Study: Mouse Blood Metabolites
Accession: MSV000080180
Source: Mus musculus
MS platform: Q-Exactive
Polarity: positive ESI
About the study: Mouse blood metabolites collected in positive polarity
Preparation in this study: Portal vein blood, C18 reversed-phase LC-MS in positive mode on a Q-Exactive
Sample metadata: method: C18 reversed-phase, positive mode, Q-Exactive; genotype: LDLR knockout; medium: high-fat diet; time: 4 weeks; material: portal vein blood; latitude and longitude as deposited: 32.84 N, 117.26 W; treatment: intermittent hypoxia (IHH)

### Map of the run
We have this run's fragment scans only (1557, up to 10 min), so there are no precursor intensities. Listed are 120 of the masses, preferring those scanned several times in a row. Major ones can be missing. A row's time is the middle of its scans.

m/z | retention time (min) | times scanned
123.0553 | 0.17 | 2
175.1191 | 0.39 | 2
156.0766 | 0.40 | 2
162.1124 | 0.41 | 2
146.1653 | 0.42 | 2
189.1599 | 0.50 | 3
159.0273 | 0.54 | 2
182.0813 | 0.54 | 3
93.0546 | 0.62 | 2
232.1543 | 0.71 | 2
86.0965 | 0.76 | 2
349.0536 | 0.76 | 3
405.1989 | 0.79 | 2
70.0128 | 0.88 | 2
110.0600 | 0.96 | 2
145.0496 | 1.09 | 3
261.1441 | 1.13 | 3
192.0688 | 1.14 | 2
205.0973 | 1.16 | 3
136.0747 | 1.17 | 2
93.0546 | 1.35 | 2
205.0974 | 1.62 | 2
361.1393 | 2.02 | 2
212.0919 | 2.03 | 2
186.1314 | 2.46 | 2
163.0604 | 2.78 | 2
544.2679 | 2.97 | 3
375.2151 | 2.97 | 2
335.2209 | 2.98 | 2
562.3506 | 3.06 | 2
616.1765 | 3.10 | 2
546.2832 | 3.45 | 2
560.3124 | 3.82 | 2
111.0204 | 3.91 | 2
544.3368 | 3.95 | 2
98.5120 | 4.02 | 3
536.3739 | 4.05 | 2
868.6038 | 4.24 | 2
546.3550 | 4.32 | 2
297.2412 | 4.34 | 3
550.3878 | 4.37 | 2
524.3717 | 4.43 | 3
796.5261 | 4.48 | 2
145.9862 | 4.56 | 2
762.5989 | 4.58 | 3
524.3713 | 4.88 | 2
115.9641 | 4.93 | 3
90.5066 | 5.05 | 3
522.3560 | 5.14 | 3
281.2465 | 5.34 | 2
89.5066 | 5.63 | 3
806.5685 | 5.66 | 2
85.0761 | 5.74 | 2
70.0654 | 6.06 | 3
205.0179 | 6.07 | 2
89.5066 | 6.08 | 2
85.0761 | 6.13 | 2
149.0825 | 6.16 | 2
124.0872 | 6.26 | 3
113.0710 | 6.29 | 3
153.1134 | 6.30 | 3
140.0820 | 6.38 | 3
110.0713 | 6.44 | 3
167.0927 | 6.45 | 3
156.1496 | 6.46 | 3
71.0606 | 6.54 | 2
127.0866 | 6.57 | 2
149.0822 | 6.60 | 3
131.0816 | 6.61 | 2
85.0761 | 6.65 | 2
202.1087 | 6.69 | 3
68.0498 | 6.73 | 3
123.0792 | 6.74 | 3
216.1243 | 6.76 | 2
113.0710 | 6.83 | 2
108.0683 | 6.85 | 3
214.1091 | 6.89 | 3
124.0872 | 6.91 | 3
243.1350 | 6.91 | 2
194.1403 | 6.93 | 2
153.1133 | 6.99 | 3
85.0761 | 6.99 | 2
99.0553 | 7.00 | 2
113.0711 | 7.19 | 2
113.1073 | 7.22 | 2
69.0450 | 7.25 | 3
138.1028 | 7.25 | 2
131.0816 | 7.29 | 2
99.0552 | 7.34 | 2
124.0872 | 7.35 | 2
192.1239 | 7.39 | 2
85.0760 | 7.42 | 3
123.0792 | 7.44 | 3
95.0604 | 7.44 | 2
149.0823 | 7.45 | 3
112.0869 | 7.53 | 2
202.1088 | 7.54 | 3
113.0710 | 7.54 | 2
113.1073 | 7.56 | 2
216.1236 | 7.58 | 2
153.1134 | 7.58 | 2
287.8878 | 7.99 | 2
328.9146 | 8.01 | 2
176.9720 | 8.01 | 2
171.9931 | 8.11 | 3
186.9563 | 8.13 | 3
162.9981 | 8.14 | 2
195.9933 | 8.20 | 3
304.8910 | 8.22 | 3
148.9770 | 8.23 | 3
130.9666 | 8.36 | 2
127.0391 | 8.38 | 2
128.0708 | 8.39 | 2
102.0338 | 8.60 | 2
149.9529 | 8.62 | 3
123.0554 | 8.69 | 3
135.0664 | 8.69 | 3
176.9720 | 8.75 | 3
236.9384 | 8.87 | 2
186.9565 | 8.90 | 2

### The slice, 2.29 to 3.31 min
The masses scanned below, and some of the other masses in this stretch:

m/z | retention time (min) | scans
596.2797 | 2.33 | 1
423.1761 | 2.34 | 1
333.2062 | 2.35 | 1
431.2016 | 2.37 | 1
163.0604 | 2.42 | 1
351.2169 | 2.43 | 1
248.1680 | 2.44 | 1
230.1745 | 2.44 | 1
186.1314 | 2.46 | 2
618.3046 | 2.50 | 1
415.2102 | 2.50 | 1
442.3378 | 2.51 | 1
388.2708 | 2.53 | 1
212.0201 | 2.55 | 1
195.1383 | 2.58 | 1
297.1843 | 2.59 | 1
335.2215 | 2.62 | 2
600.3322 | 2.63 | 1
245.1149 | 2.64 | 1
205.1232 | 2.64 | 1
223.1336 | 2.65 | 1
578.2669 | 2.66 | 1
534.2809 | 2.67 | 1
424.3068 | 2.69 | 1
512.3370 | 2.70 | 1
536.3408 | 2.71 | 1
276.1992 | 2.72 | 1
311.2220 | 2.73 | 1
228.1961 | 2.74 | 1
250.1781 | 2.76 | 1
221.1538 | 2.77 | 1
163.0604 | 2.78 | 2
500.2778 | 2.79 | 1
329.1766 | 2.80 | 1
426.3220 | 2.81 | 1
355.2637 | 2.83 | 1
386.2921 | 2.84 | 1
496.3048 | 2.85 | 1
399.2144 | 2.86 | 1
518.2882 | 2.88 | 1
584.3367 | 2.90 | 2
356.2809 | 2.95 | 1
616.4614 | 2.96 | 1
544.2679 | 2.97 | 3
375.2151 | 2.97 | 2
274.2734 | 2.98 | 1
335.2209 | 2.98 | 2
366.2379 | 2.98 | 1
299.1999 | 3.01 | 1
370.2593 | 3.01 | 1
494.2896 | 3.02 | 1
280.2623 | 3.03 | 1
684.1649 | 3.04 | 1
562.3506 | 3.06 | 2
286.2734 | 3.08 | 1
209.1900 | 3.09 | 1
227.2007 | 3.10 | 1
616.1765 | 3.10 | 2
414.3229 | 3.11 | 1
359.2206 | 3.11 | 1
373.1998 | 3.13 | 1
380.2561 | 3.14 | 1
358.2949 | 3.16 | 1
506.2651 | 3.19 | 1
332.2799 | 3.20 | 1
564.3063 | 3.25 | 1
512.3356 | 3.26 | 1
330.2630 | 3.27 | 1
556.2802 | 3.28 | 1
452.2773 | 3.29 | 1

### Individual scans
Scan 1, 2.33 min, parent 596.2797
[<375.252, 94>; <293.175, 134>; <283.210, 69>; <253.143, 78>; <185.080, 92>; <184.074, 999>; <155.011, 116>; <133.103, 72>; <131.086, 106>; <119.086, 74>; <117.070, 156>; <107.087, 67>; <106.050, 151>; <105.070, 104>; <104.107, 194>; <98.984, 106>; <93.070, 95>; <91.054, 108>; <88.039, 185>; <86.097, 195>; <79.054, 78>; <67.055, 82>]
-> Small ions: 131.086 C10H11+, 119.086 C9H11+, 117.070 C9H9+, 107.087 C8H11+, 106.050 C3H8NO3+, 105.070 C8H9+, 104.107 C5H14NO+, 93.070 C7H9+, 91.054 C7H7+, 88.039 C3H6NO2+, 86.097 C5H12N+, 79.054 C6H7+, 67.055 C5H7+. Often a marker: 104.107 (choline); isomers are possible.

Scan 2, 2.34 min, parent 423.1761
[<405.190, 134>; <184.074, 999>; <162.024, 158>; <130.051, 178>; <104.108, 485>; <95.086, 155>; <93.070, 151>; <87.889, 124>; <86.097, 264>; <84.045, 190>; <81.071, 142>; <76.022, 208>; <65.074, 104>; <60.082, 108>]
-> Small ions: 104.108 C5H14NO+, 95.086 C7H11+, 93.070 C7H9+, 86.097 C5H12N+, 84.045 C4H6NO+, 60.082 C3H10N+. Often a marker: 104.108 (choline), 84.045 (glutamate or glutamine fragment); isomers are possible.

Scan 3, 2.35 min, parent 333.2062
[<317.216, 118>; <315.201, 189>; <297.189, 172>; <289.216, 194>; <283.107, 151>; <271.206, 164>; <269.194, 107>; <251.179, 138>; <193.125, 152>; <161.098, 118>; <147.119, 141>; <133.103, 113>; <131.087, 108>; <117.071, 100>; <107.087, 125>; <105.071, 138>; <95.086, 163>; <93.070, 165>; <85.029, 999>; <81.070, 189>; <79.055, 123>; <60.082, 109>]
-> The ion is C20H29O4+.
Annotated peaks: 289.216 C19H29O2+ loss of CO2; 271.206 C19H27O+ loss of CH2O3; 251.179 C19H23+; 107.087 C8H11+; 105.071 C8H9+; 95.086 C7H11+; 93.070 C7H9+; 85.029 C4H5O2+; 81.070 C6H9+; 79.055 C6H7+

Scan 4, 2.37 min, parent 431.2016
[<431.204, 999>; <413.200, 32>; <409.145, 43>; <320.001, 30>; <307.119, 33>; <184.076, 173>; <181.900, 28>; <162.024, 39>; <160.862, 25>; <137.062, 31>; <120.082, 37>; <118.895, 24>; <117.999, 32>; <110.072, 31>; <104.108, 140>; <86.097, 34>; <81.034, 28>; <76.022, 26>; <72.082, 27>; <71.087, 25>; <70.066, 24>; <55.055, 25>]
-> Small ions: 104.108 C5H14NO+, 86.097 C5H12N+, 72.082 C4H10N+, 71.087 C5H11+, 70.066 C4H8N+, 55.055 C4H7+. Often a marker: 104.108 (choline); isomers are possible.

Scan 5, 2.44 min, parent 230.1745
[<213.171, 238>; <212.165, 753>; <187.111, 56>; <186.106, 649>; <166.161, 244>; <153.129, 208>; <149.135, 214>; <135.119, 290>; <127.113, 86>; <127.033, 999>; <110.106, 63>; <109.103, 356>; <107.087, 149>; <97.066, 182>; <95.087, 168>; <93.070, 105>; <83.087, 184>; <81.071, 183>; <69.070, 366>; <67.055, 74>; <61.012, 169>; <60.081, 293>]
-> The ion is C12H24NO3+.

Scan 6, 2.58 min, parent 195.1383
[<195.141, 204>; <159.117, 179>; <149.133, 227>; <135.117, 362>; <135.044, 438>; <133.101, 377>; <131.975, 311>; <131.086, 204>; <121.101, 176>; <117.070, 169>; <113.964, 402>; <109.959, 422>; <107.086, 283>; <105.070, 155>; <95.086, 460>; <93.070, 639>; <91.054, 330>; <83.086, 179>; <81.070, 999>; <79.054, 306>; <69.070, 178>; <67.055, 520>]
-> The ion is C12H19O2+.
Annotated peaks: 159.117 C12H15+ loss of 2 H2O; 149.133 C11H17+ loss of CH2O2; 135.117 C10H15+ loss of C2H4O2; 133.101 C10H13+ loss of C2H6O2; 131.086 C10H11+; 121.101 C9H13+ loss of C3H6O2; 117.070 C9H9+; 107.086 C8H11+ loss of C4H8O2; 105.070 C8H9+ loss of C4H10O2; 95.086 C7H11+ loss of C5H8O2; 93.070 C7H9+ loss of C5H10O2; 91.054 C7H7+ loss of C5H12O2; 83.086 C6H11+ loss of C6H8O2; 81.070 C6H9+ loss of C6H10O2; 79.054 C6H7+ loss of C6H12O2; 69.070 C5H9+ loss of C7H10O2; 67.055 C5H7+ loss of C7H12O2

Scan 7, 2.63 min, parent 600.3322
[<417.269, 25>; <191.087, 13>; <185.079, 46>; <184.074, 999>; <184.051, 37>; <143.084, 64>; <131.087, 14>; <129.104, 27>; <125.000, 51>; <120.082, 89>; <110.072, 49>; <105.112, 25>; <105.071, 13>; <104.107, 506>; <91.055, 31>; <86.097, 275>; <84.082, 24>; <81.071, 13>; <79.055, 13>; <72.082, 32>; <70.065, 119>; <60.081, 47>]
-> C30H51NO9P+; most likely C30H50NO9P as [M+H]+. No structure assigned. Likely class: Glycerophospholipids.
Annotated peaks: 184.074 C5H15NO4P+; 125.000 C2H6O4P+; 104.107 C5H14NO+; 86.097 C5H12N+; 70.065 C4H8N+; 60.081 C3H10N+

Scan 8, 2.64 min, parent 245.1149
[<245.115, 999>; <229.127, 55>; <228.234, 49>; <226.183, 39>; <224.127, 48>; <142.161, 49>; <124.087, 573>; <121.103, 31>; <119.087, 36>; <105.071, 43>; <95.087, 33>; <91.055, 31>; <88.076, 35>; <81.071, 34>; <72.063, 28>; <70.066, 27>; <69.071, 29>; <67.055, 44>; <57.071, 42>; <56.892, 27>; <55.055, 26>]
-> The ion is C13H18NaO3+. Another ion of the same compound would help confirm this.
Annotated peaks: 245.115 precursor; 119.087 C9H11+ loss of C4H7NaO3; 105.071 C8H9+ loss of C5H9NaO3; 91.055 C7H7+ loss of C6H11NaO3; 81.071 C6H9+ loss of C7H9NaO3; 69.071 C5H9+ loss of C8H9NaO3; 67.055 C5H7+ loss of C8H11NaO3; 57.071 C4H9+ loss of C9H9NaO3; 55.055 C4H7+ loss of C9H11NaO3

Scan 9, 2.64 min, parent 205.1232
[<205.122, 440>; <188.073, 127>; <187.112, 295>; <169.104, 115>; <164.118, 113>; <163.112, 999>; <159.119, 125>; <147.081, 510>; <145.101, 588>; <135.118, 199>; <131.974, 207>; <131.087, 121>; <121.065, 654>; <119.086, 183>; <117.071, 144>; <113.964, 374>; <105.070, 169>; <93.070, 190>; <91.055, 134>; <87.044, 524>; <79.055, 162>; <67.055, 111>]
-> The ion is C13H17O2+.
Annotated peaks: 205.122 precursor; 187.112 C13H15O+ loss of H2O; 163.112 C11H15O+ loss of C2H2O; 147.081 C10H11O+ loss of C3H6O; 145.101 C11H13+ loss of C2H4O2; 121.065 C8H9O+ loss of C5H8O; 119.086 C9H11+ loss of C4H6O2; 105.070 C8H9+ loss of C5H8O2; 93.070 C7H9+ loss of C6H8O2; 91.055 C7H7+ loss of C6H10O2; 87.044 C4H7O2+ loss of C9H10; 79.055 C6H7+ loss of C7H10O2; 67.055 C5H7+ loss of C8H10O2

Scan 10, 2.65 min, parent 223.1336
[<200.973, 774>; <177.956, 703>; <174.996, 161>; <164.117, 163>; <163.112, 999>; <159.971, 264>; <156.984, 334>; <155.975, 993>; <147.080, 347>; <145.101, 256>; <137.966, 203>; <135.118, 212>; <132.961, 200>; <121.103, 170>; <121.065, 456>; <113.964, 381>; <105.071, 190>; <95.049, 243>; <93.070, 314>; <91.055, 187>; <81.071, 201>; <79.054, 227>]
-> The ion is C13H19O3+. This scan alone may not settle the call. Much of the strong signal is not assigned to this ion.

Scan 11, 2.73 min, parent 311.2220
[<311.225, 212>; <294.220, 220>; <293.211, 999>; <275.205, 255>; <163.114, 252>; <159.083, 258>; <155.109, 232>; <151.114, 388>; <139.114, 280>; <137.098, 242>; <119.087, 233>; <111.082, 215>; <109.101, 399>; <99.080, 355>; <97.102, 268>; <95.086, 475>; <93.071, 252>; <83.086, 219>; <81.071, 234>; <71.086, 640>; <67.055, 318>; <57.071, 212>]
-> The ion is C18H31O4+.
Annotated peaks: 311.225 precursor; 294.220 C18H30O3+•; 293.211 C18H29O3+ loss of H2O; 109.101 C8H13+; 99.080 C6H11O+; 97.102 C7H13+; 95.086 C7H11+; 93.071 C7H9+; 83.086 C6H11+; 81.071 C6H9+; 71.086 C5H11+; 67.055 C5H7+; 57.071 C4H9+

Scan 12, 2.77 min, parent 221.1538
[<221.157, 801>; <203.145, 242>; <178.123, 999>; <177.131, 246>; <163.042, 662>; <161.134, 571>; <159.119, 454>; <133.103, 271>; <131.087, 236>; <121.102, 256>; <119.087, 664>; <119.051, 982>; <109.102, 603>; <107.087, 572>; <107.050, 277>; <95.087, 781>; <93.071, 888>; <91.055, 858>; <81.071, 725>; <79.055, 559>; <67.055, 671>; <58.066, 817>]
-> Small ions: 131.087 C10H11+, 121.102 C9H13+, 109.102 C8H13+, 107.087 C8H11+, 107.050 C7H7O+, 95.087 C7H11+, 93.071 C7H9+, 91.055 C7H7+, 81.071 C6H9+, 79.055 C6H7+, 67.055 C5H7+, 58.066 C3H8N+. Often a marker: 91.055 (benzyl or tropylium); isomers are possible.

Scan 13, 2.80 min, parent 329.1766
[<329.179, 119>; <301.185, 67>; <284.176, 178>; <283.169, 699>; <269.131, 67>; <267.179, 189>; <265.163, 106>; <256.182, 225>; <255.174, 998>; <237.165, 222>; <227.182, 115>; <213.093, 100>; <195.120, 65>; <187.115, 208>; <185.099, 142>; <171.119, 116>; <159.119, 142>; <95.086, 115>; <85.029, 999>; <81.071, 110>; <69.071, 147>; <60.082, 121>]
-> The ion is C20H25O4+.
Annotated peaks: 284.176 C19H24O2+•; 283.169 C19H23O2+ loss of CH2O2; 256.182 C18H24O+•; 255.174 C18H23O+ loss of C2H2O3; 237.165 C18H21+ loss of C2H4O4; 95.086 C7H11+; 85.029 C4H5O2+; 81.071 C6H9+; 69.071 C5H9+

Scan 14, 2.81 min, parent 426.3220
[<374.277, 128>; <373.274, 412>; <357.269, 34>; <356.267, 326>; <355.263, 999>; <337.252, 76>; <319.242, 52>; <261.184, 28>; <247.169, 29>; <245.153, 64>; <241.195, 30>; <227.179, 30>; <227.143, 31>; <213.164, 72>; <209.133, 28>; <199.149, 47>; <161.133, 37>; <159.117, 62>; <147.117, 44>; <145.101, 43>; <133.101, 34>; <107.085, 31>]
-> cholic acid, C24H40O5, [M+NH4]+, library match (level 2). SMILES CC(CCC(=O)O)C1CCC2C3C(O)CC4CC(O)CCC4(C)C3CC(O)C12C.
Annotated peaks: 373.274 C24H37O3+ loss of 2 H2O + NH3; 355.263 C24H35O2+; 337.252 C24H33O+; 227.179 C17H23+; 227.143 C16H19O+; 213.164 C16H21+; 209.133 C16H17+; 199.149 C15H19+; 161.133 C12H17+; 159.117 C12H15+; 147.117 C11H15+; 145.101 C11H13+; 133.101 C10H13+; 107.085 C8H11+

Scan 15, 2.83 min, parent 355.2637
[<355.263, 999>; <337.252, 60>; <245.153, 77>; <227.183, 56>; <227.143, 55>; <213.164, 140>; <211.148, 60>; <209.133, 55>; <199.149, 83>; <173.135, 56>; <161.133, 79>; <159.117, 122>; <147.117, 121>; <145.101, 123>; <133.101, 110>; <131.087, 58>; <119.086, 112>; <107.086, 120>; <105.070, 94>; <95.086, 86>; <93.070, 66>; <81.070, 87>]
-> The ion is C24H35O2+. Likely class: Steroids and steroid derivatives.
Annotated peaks: 355.263 precursor; 337.252 C24H33O+ loss of H2O; 245.153 C16H21O2+ loss of C8H14; 227.143 C16H19O+ loss of C8H16O; 213.164 C16H21+ loss of C8H14O2; 211.148 C16H19+ loss of C8H16O2; 209.133 C16H17+ loss of C8H18O2; 199.149 C15H19+ loss of C9H16O2; 161.133 C12H17+ loss of C12H18O2; 159.117 C12H15+ loss of C12H20O2; 147.117 C11H15+; 145.101 C11H13+; 133.101 C10H13+; 119.086 C9H11+; 107.086 C8H11+; 105.070 C8H9+; 95.086 C7H11+; 93.070 C7H9+; 81.070 C6H9+

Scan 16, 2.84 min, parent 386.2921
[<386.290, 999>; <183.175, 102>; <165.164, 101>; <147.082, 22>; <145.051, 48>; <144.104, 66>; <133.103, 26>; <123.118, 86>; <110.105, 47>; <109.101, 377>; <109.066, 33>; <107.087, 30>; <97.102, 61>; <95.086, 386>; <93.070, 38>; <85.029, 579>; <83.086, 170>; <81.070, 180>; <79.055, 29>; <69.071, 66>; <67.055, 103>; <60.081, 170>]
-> Level 3: CAR 14:1;O | C21H39NO5 | [M+H]+.
Annotated peaks: 386.290 precursor; 183.175 C12H23O+; 165.164 C12H21+; 109.101 C8H13+; 109.066 C7H9O+; 107.087 C8H11+; 97.102 C7H13+; 95.086 C7H11+; 93.070 C7H9+; 85.029 C4H5O2+; 83.086 C6H11+; 81.070 C6H9+; 79.055 C6H7+; 69.071 C5H9+; 67.055 C5H7+; 60.081 C3H10N+

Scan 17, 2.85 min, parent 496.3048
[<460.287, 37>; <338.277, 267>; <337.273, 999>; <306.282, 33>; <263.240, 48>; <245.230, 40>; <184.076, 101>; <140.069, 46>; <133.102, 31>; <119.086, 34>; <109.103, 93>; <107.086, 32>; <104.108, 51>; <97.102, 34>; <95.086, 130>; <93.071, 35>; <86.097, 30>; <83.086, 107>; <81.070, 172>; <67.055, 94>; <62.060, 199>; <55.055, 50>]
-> C23H47NO8P+; most likely C23H46NO8P as [M+H]+. No structure assigned. Likely class: Glycerophospholipids.
Annotated peaks: 337.273 C21H37O3+; 184.076 C12H10NO+; 104.108 C5H14NO+; 95.086 C7H11+; 83.086 C6H11+; 81.070 C6H9+; 67.055 C5H7+; 62.060 C2H8NO+; 55.055 C4H7+
Structure candidates for C23H46NO8P [M+H]+, most likely first: CCCCCCCCC=CCCCCCCCC(=O)C(OP(=O)(O)OCCN)C(CO)OO (0.05); not listed (0.95)

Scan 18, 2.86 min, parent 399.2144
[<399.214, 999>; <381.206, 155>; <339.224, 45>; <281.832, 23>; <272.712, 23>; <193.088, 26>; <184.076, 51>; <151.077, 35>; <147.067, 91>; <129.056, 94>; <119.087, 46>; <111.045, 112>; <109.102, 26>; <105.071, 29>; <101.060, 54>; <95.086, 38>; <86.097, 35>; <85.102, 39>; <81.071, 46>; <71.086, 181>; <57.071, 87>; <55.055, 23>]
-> Losses from the precursor: H2O to 381.206. Small ions: 109.102 C8H13+, 105.071 C8H9+, 101.060 C5H9O2+, 95.086 C7H11+, 86.097 C5H12N+, 85.102 C6H13+, 81.071 C6H9+, 71.086 C5H11+, 57.071 C4H9+, 55.055 C4H7+.

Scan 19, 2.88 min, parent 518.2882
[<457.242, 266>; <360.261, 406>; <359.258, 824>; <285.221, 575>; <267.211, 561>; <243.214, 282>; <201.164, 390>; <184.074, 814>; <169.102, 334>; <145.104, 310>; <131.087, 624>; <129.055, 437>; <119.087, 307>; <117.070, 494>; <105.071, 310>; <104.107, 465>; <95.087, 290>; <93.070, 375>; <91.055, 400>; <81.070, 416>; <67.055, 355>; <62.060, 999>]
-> Appears at about the same time as scan 17, and the two masses fit one molecule, C23H46NO8P, as [M+H]+ there and [M+Na]+ here. Without that clue: Best ion formula, uncertain: C25H45NO8P+. Another ion of the same compound would help confirm this.
Annotated peaks: 359.258 C23H35O3+; 285.221 C20H29O+; 267.211 C20H27+; 201.164 C15H21+; 184.074 C5H15NO4P+; 169.102 C13H13+; 129.055 C6H9O3+; 117.070 C9H9+; 105.071 C8H9+; 104.107 C5H14NO+; 95.087 C7H11+; 93.070 C7H9+; 91.055 C7H7+; 81.070 C6H9+; 67.055 C5H7+; 62.060 C2H8NO+

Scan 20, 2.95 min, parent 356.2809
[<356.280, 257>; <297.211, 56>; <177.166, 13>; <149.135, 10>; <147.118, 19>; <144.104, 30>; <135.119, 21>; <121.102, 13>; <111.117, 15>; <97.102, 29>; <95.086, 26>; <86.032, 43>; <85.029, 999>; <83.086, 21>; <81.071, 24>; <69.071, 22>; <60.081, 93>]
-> The ion is C20H38NO4+. Likely class: Fatty Acyls.
Annotated peaks: 356.280 precursor; 85.029 C4H5O2+; 60.081 C3H10N+

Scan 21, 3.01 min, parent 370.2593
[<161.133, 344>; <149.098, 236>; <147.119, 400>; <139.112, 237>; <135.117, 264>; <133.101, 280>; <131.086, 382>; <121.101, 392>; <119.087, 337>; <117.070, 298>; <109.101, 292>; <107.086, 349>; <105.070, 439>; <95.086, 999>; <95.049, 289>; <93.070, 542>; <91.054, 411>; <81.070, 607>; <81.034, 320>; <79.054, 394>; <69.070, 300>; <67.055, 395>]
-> C20H36NO5+; most likely C20H32O5 as [M+NH4]+. No structure assigned.
Annotated peaks: 161.133 C12H17+; 139.112 C9H15O+; 135.117 C10H15+; 133.101 C10H13+; 131.086 C10H11+; 121.101 C9H13+; 117.070 C9H9+; 109.101 C8H13+; 107.086 C8H11+; 105.070 C8H9+; 95.086 C7H11+; 95.049 C6H7O+; 93.070 C7H9+; 91.054 C7H7+; 81.070 C6H9+; 81.034 C5H5O+; 79.054 C6H7+; 69.070 C5H9+; 67.055 C5H7+
Structure candidates for C20H32O5 [M+NH4]+, most likely first: PGI2, CCCCCC(O)C=CC1C(O)CC2OC(=CCCCC(=O)O)CC21 (0.11); Thromboxane A2, CCCCCC(O)C=CC1OC2CC(O2)C1CC=CCCCC(=O)O (0.07); not listed (0.82)

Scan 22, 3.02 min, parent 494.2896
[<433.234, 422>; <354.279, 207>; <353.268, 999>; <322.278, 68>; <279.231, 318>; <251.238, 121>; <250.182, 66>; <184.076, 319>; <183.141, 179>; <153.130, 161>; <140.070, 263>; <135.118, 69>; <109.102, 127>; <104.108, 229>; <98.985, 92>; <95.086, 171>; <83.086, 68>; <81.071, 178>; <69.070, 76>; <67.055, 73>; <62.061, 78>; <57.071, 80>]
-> The ion is C23H45NO8P+. Likely class: Glycerophospholipids.
Annotated peaks: 433.234 C21H38O7P+ loss of C2H7NO; 354.279 C17H41NO4P+ loss of C6H4O4; 353.268 C21H37O4+ loss of C2H8NO4P; 279.231 C18H31O2+; 251.238 C17H31O+; 250.182 C15H24NO2+; 184.076 C12H10NO+; 140.070 C7H10NO2+; 109.102 C8H13+; 104.108 C5H14NO+; 98.985 H4O4P+; 95.086 C7H11+; 83.086 C6H11+; 81.071 C6H9+; 69.070 C5H9+; 67.055 C5H7+; 62.061 C2H8NO+; 57.071 C4H9+

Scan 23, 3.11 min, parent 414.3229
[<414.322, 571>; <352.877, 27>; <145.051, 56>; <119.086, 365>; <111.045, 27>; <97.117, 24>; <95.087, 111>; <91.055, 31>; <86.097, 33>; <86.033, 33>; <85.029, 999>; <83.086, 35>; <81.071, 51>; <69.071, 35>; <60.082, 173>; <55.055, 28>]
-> CAR 16:1;O, C23H43NO5, [M+H]+; acylcarnitine by its class-specific fragments. The places of the oxygens and of any double bond are not determined.
Annotated peaks: 414.322 precursor; 119.086 C9H11+; 95.087 C7H11+; 85.029 C4H5O2+; 81.071 C6H9+; 60.082 C3H10N+

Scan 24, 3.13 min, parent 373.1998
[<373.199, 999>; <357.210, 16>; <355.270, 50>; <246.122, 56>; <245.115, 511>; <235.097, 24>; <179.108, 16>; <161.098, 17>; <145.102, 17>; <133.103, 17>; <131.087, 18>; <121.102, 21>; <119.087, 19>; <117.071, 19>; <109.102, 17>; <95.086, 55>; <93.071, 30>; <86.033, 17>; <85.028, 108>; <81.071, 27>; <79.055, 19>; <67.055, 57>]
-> The ion is C20H30NaO5+. Another ion of the same compound would help confirm this.
Annotated peaks: 373.199 precursor; 246.122 C13H19NaO3+•; 245.115 C13H18NaO3+ loss of C7H12O2; 235.097 C13H15O4+ loss of C7H15NaO; 121.102 C9H13+; 95.086 C7H11+; 93.071 C7H9+; 85.028 C4H5O2+; 81.071 C6H9+; 67.055 C5H7+

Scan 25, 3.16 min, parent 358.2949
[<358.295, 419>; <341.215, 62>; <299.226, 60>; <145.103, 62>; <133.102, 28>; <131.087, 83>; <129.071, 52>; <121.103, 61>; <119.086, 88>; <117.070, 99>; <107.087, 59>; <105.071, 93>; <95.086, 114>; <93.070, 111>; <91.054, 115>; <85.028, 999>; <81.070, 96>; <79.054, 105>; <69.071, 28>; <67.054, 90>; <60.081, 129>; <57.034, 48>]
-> The ion is C20H40NO4+. Likely class: Fatty Acyls.
Annotated peaks: 358.295 precursor; 119.086 C9H11+; 117.070 C9H9+; 107.087 C8H11+; 105.071 C8H9+; 95.086 C7H11+; 93.070 C7H9+; 91.054 C7H7+; 85.028 C4H5O2+; 81.070 C6H9+; 79.054 C6H7+; 67.054 C5H7+; 60.081 C3H10N+; 57.034 C3H5O+

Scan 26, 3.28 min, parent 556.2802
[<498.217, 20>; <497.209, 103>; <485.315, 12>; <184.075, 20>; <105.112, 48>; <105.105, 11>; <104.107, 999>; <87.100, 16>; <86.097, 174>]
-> Probably LPC 18:3, C26H48NO7P, as [M+K]+.
Annotated peaks: 497.209 C23H39KO7P+ loss of C3H9N; 104.107 C5H14NO+; 86.097 C5H12N+

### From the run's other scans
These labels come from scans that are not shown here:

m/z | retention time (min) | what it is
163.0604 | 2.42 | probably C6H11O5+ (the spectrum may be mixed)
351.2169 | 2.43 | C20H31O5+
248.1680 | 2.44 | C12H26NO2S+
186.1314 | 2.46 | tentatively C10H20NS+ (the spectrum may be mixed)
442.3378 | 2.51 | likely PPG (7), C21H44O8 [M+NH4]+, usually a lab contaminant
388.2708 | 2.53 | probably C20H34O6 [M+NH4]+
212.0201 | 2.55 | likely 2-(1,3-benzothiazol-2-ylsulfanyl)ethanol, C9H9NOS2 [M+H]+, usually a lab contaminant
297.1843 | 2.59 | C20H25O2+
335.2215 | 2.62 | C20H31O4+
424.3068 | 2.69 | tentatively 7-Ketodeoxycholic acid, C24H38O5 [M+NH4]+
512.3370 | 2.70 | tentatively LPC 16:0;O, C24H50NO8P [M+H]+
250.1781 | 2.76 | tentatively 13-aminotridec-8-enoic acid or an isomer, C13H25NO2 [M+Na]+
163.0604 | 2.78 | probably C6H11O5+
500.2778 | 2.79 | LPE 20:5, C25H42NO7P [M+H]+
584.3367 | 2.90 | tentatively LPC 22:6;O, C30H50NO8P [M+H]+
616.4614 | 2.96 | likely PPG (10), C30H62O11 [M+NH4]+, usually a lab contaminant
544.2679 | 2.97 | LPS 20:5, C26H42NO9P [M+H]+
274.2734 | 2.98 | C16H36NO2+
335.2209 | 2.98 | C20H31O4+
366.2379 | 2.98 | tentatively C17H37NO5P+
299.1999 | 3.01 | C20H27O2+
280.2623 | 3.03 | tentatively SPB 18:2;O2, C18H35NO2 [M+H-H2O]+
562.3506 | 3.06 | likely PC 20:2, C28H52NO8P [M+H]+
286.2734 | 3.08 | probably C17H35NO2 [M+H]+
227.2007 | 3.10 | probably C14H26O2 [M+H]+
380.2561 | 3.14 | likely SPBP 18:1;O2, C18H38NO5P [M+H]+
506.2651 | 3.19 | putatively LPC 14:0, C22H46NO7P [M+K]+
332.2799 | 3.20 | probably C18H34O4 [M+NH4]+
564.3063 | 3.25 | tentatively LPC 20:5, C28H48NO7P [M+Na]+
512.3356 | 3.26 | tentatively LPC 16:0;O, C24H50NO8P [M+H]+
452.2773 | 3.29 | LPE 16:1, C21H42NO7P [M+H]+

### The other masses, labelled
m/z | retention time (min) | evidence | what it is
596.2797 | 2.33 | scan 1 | unassigned
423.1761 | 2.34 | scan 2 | unassigned
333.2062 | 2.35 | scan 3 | C20H29O4+
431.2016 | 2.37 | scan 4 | unassigned
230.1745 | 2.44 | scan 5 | probably C12H24NO3+
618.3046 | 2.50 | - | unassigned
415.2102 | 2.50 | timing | probably [M+2Na-H]+ of the molecule that gives 388.2708 (C20H34O6)
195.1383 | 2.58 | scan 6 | C12H19O2+
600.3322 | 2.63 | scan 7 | probably C30H50NO9P [M+H]+
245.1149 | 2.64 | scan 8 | probably C13H18NaO3+
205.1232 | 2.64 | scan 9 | C13H17O2+
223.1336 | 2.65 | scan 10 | probably C13H19O3+ (the spectrum may be mixed)
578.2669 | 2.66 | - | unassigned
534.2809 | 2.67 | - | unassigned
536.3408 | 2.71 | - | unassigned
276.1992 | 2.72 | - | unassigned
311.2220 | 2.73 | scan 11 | C18H31O4+
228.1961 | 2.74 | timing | probably [M+H]+ of the molecule that gives 250.1781 (tentatively 13-aminotridec-8-enoic acid or an isomer)
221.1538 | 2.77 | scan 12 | unassigned
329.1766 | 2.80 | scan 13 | C20H25O4+
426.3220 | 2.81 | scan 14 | putatively cholic acid, C24H40O5 [M+NH4]+
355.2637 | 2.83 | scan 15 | C24H35O2+
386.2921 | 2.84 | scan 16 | CAR 14:1;O, C21H39NO5 [M+H]+
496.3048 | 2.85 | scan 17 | probably C23H46NO8P [M+H]+
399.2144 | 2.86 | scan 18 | unassigned
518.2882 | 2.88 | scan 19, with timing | tentatively C25H45NO8P+, though it may just be [M+Na]+ of the molecule that gives 496.3048 (C23H46NO8P)
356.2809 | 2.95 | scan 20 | C20H38NO4+
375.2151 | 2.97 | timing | probably [M+Na]+ of the molecule that gives 370.2593 (C20H32O5)
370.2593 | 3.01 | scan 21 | probably C20H32O5 [M+NH4]+
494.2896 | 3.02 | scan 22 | C23H45NO8P+
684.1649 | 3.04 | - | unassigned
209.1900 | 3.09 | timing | probably [M+H-H2O]+ of the molecule that gives 227.2007 (C14H26O2)
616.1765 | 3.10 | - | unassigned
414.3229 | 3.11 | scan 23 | CAR 16:1;O, C23H43NO5 [M+H]+
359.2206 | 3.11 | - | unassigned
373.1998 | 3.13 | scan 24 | probably C20H30NaO5+
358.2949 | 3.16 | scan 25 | C20H40NO4+
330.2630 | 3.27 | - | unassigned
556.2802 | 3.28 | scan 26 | likely LPC 18:3, C26H48NO7P [M+K]+

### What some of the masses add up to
- At 2.53 min, 2 masses probably come from one molecule, C20H34O6: 388.2708 [M+NH4]+ and 415.2102 [M+2Na-H]+.
- At 2.76 min, 2 masses probably come from one molecule, tentatively 13-aminotridec-8-enoic acid or an isomer (C13H25NO2): 250.1781 [M+Na]+ and 228.1961 [M+H]+.
- At 3.01 min, 2 masses probably come from one molecule, C20H32O5: 370.2593 [M+NH4]+ and 375.2151 [M+Na]+.
- At 3.10 min, 2 masses probably come from one molecule, C14H26O2: 227.2007 [M+H]+ and 209.1900 [M+H-H2O]+.